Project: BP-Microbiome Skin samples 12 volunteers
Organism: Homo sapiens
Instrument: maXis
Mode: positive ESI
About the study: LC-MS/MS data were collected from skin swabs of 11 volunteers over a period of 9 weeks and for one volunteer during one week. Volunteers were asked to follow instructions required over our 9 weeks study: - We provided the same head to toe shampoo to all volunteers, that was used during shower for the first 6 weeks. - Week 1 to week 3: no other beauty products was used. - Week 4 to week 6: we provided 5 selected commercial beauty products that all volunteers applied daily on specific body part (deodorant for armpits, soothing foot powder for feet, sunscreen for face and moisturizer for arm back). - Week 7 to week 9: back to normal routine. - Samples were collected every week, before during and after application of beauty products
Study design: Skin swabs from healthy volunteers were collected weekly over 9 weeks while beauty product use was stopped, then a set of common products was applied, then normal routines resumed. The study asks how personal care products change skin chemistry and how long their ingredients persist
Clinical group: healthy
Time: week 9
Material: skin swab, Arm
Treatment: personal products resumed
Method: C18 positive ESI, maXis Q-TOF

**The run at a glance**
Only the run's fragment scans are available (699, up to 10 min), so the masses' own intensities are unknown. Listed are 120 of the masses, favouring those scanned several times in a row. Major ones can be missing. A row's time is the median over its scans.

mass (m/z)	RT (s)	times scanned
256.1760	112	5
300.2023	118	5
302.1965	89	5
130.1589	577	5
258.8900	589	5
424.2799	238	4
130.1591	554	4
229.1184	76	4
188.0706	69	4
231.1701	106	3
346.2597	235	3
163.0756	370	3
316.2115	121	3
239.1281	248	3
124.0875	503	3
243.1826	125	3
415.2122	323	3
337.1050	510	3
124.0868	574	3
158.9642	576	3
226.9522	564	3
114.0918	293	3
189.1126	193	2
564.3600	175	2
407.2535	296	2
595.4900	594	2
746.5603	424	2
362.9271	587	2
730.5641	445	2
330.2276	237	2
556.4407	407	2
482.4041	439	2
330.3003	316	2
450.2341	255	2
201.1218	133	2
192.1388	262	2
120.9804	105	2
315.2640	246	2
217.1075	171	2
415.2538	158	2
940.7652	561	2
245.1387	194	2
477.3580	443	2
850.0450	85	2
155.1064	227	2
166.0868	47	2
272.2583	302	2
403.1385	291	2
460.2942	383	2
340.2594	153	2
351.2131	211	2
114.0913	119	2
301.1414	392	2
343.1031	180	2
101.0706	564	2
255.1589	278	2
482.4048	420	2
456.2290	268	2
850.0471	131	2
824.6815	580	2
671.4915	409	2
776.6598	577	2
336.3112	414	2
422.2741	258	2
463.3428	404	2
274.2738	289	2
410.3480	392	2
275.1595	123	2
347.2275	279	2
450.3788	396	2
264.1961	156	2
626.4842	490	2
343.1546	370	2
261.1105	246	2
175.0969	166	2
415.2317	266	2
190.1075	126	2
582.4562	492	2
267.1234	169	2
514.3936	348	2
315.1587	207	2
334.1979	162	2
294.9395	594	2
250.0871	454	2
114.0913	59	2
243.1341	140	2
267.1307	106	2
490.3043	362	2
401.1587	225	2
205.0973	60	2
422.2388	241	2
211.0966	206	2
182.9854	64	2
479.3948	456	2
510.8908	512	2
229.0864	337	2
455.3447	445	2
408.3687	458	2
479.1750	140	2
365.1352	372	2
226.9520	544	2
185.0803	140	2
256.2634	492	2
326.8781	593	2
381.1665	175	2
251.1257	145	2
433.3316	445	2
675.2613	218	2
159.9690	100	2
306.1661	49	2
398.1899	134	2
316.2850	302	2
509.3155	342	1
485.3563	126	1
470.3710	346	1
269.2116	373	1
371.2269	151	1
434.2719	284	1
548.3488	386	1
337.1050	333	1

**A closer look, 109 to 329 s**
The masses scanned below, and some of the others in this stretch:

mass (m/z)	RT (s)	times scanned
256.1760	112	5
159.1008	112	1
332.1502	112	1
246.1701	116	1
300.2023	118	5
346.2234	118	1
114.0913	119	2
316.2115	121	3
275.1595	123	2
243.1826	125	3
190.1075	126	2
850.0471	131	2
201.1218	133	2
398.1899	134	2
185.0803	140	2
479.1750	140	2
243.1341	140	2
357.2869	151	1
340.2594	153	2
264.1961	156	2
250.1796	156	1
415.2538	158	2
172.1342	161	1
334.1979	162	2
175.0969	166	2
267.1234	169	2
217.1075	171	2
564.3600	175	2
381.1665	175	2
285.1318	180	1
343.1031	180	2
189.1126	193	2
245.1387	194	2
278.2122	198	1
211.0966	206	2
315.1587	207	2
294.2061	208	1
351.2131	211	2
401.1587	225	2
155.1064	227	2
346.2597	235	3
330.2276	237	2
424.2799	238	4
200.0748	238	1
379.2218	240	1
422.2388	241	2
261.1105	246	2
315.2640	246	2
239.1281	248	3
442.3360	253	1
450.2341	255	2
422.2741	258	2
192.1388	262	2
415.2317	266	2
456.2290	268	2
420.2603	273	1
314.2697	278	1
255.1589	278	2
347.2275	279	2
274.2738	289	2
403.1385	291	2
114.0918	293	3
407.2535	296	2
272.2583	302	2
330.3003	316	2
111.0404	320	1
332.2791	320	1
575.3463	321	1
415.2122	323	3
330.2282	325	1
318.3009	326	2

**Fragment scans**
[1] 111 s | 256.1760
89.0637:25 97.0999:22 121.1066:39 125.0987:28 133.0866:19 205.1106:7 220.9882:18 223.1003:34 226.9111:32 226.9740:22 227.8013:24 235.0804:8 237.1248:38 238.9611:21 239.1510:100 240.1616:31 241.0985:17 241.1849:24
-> Ion formula C10H26NO6+; adduct and structure open. This scan alone may not settle the call. Some main peaks are unassigned, so the spectrum may be mixed.

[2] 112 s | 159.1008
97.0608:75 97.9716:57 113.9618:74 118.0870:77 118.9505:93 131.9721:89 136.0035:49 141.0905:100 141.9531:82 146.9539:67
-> Ion formula C8H15O3+; adduct and structure open. This scan alone may not settle the call. Some main peaks are unassigned, so the spectrum may be mixed.

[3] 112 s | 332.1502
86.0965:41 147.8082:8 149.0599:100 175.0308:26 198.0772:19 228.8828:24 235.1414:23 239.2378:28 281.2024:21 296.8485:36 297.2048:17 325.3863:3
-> Best ion formula, uncertain: C18H22NO5+.

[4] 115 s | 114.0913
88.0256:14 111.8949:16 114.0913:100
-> Best ion formula, uncertain: C6H12NO+. This ion alone may not settle the call.

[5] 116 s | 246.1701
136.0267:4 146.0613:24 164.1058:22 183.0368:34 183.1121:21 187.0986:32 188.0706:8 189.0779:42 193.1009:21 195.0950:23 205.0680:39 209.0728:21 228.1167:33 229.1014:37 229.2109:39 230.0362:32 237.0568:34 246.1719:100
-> Best ion formula, uncertain: C12H24NO4+. This scan alone may not settle the call. Some main peaks are unassigned, so the spectrum may be mixed.

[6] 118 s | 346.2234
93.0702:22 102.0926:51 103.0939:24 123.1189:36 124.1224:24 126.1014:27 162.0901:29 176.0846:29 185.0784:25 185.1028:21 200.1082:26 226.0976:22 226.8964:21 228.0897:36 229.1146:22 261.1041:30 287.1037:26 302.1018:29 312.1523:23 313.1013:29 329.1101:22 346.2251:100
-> By mass alone: 102.0926 C5H12NO+, 93.0702 C7H9+.

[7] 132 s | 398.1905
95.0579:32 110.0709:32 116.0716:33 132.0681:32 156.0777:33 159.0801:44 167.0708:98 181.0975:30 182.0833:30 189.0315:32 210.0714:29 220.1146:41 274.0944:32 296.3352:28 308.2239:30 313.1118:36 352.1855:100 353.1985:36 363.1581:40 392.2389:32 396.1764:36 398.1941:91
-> Neutral losses: CH2O2 to 352.1855. By mass alone: 116.0716 C5H10NO2+.

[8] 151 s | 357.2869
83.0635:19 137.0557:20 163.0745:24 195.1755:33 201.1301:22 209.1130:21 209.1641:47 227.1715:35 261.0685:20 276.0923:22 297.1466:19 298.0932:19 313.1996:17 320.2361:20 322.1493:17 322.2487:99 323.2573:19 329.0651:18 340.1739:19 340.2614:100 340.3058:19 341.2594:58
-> Neutral losses: NH3 to 340.2614, H2O + NH3 to 322.2487.

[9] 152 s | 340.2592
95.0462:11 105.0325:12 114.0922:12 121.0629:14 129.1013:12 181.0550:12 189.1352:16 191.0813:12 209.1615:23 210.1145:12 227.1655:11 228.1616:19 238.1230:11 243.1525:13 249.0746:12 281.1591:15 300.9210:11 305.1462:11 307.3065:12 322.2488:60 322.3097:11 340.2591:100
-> Best ion formula, uncertain: C18H34N3O3+. This spectrum alone may not be enough to confirm it.

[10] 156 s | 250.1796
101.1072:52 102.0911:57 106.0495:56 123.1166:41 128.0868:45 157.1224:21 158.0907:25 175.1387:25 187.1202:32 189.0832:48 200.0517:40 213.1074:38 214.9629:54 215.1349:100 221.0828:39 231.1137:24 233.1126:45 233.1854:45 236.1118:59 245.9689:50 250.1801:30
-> By mass alone: 123.1166 C9H15+, 101.1072 C5H13N2+.

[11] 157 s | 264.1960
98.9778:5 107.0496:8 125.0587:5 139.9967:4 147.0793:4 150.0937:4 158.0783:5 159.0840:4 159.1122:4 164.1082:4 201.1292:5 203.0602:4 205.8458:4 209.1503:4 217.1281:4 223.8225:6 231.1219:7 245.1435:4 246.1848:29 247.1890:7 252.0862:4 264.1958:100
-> C16H26NO2+; most likely C16H25NO2 as [M+H]+. No structure assigned.

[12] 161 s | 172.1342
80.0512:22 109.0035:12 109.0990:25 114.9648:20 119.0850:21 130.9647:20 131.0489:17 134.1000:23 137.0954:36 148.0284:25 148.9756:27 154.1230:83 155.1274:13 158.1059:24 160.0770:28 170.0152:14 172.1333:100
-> C9H18NO2+; most likely C9H17NO2 as [M+H]+. No structure assigned. Some main peaks are unassigned, so the spectrum may be mixed.

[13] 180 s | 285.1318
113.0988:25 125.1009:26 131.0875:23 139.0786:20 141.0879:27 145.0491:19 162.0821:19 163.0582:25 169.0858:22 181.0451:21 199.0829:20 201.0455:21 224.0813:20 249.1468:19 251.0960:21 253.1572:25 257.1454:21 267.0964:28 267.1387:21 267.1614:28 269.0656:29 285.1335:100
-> Best ion formula, uncertain: C12H22NaO6+. This ion alone may not settle the call. Some main peaks are unassigned, so the spectrum may be mixed.

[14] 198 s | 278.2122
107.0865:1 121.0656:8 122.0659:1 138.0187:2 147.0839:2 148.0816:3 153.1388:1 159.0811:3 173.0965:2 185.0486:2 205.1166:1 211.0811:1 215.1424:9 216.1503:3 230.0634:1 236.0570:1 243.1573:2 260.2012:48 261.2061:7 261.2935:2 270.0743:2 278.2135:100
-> C17H28NO2+; most likely C17H27NO2 as [M+H]+. No structure assigned. This scan alone may not settle the call. Estimated probability 0.76.
Candidates for C17H27NO2 [M+H]+, with the chance of each: 23% Venlafaxine, COc1ccc(C(CN(C)C)C2(O)CCCCC2)cc1; 77% something else
Peak formulas, by exact mass: 278.2135 precursor; 260.2012 C17H26NO+ (H2O lost); 215.1424 C15H19O+; 121.0656 C8H9O+ (C9H19NO lost)

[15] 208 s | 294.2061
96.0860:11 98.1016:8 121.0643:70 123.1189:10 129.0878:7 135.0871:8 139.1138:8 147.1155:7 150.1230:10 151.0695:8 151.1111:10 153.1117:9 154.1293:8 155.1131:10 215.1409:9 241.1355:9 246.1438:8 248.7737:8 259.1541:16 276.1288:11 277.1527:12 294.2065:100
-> Best ion formula, uncertain: C17H28NO3+.

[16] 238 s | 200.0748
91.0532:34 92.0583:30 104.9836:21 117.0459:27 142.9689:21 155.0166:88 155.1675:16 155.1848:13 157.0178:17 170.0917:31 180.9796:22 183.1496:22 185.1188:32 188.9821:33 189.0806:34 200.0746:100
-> Ion formula C9H14NO2S+; adduct and structure open. This scan alone may not settle the call.

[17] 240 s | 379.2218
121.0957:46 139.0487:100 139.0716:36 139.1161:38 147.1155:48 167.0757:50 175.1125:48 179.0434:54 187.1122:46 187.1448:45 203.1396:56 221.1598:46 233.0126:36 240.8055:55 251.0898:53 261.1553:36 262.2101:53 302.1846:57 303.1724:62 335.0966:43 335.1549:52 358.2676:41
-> By mass alone: 121.0957 C4H13N2O2+.

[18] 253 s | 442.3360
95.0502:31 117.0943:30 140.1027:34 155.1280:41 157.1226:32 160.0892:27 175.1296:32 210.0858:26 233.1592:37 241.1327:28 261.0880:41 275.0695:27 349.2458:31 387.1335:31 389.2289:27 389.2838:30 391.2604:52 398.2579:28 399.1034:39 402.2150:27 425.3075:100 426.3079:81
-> Neutral losses: NH3 to 425.3075. By mass alone: 95.0502 C6H7O+.

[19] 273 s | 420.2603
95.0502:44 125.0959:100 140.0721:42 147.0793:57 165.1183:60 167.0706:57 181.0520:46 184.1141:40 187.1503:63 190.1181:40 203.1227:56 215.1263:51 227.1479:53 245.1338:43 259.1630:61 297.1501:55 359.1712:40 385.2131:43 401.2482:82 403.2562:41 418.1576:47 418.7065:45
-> By mass alone: 95.0502 C6H7O+.

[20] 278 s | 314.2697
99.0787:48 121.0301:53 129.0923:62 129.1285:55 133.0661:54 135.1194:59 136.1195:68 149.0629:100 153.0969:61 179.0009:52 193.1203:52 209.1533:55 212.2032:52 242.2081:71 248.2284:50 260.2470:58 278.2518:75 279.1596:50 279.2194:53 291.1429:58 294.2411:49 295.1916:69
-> Best ion formula, uncertain: C18H36NO3+. Some main peaks are unassigned, so the spectrum may be mixed.

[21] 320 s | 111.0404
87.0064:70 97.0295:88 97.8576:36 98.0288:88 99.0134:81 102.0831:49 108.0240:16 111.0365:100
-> No confident match or formula.

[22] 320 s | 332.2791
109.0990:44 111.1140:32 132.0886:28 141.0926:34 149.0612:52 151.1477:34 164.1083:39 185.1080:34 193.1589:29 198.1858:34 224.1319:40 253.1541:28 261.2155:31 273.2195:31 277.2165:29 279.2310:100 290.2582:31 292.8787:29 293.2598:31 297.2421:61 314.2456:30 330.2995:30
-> Best ion formula, uncertain: C18H38NO4+. Some main peaks are unassigned, so the spectrum may be mixed.

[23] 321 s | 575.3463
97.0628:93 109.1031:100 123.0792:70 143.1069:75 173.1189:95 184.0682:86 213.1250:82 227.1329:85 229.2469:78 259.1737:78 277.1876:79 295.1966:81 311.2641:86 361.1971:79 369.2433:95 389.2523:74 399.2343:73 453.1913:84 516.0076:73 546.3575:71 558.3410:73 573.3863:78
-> Best ion formula, uncertain: C29H51O11+. This scan alone may not settle the call. Some main peaks are unassigned, so the spectrum may be mixed.

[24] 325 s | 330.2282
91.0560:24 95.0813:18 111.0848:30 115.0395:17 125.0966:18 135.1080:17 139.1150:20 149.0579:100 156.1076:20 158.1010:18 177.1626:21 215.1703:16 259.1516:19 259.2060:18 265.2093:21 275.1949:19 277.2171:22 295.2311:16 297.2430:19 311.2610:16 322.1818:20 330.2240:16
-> Best ion formula, uncertain: C17H32NO5+. Some main peaks are unassigned, so the spectrum may be mixed.

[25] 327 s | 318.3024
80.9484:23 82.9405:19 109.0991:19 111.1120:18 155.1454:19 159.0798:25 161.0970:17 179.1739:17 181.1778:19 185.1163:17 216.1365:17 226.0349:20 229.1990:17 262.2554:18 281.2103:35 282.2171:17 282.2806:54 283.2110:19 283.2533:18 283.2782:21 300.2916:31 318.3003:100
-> Best ion formula, uncertain: C18H40NO3+. Some main peaks are unassigned, so the spectrum may be mixed.

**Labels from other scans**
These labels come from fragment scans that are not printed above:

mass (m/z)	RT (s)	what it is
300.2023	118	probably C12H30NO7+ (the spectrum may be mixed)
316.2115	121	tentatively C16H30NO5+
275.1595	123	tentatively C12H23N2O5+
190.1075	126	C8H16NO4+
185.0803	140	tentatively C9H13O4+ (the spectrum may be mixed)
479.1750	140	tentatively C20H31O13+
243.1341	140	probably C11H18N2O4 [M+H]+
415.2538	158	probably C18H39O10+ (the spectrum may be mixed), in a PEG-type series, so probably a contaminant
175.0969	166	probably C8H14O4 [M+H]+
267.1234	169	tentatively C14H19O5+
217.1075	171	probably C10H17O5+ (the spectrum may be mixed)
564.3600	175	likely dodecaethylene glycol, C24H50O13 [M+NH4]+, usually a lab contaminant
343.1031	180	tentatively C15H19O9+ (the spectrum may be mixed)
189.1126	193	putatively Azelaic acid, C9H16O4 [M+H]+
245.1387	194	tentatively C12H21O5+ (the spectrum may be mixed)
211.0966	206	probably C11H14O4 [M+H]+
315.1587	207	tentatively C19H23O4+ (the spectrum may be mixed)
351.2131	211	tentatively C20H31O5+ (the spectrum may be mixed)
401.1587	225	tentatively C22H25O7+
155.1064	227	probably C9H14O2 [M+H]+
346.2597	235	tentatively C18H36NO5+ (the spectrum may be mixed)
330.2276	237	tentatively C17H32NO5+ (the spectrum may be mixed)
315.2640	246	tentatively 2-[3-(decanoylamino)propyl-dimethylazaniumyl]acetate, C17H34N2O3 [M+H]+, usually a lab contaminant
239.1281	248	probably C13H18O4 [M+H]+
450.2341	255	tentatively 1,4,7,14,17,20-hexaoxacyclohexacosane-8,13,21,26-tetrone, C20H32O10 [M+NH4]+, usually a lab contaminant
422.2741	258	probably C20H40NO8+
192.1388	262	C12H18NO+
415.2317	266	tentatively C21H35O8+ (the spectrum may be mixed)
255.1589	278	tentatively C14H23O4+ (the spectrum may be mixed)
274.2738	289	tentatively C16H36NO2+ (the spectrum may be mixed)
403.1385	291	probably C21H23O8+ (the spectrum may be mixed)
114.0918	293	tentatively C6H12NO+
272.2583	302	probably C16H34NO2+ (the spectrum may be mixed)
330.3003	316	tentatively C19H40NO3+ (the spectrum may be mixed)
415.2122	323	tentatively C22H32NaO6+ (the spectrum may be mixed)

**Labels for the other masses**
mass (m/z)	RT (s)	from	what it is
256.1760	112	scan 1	probably C10H26NO6+ (the spectrum may be mixed)
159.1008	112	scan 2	probably C8H15O3+ (the spectrum may be mixed)
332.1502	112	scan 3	tentatively C18H22NO5+
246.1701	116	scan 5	tentatively C12H24NO4+ (the spectrum may be mixed)
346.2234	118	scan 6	not assigned
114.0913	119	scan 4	tentatively C6H12NO+
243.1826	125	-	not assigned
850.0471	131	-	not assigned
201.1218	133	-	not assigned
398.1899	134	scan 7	not assigned
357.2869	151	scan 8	not assigned
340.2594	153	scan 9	tentatively C18H34N3O3+
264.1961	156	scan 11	probably C16H25NO2 [M+H]+
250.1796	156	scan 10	not assigned
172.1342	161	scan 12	probably C9H17NO2 [M+H]+ (the spectrum may be mixed)
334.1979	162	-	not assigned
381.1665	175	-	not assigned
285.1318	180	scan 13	tentatively C12H22NaO6+ (the spectrum may be mixed)
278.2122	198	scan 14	probably C17H27NO2 [M+H]+
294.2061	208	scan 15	tentatively C17H28NO3+
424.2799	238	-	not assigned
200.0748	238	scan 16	probably C9H14NO2S+
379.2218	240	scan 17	not assigned
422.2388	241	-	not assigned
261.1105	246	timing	probably [M+Na]+ of the molecule that gives 239.1281 (C13H18O4)
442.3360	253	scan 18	not assigned
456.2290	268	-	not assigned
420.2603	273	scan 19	not assigned
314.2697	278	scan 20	tentatively C18H36NO3+ (the spectrum may be mixed)
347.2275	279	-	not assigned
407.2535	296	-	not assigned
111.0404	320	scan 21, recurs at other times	not assigned (perhaps background, or a peak's tail)
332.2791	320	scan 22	tentatively C18H38NO4+ (the spectrum may be mixed)
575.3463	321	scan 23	tentatively C29H51O11+ (the spectrum may be mixed)
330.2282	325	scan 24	tentatively C17H32NO5+ (the spectrum may be mixed)
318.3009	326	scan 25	tentatively C18H40NO3+ (the spectrum may be mixed)

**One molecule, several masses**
- At 248 s, 2 masses probably come from one molecule, C13H18O4: 239.1281 [M+H]+ and 261.1105 [M+Na]+.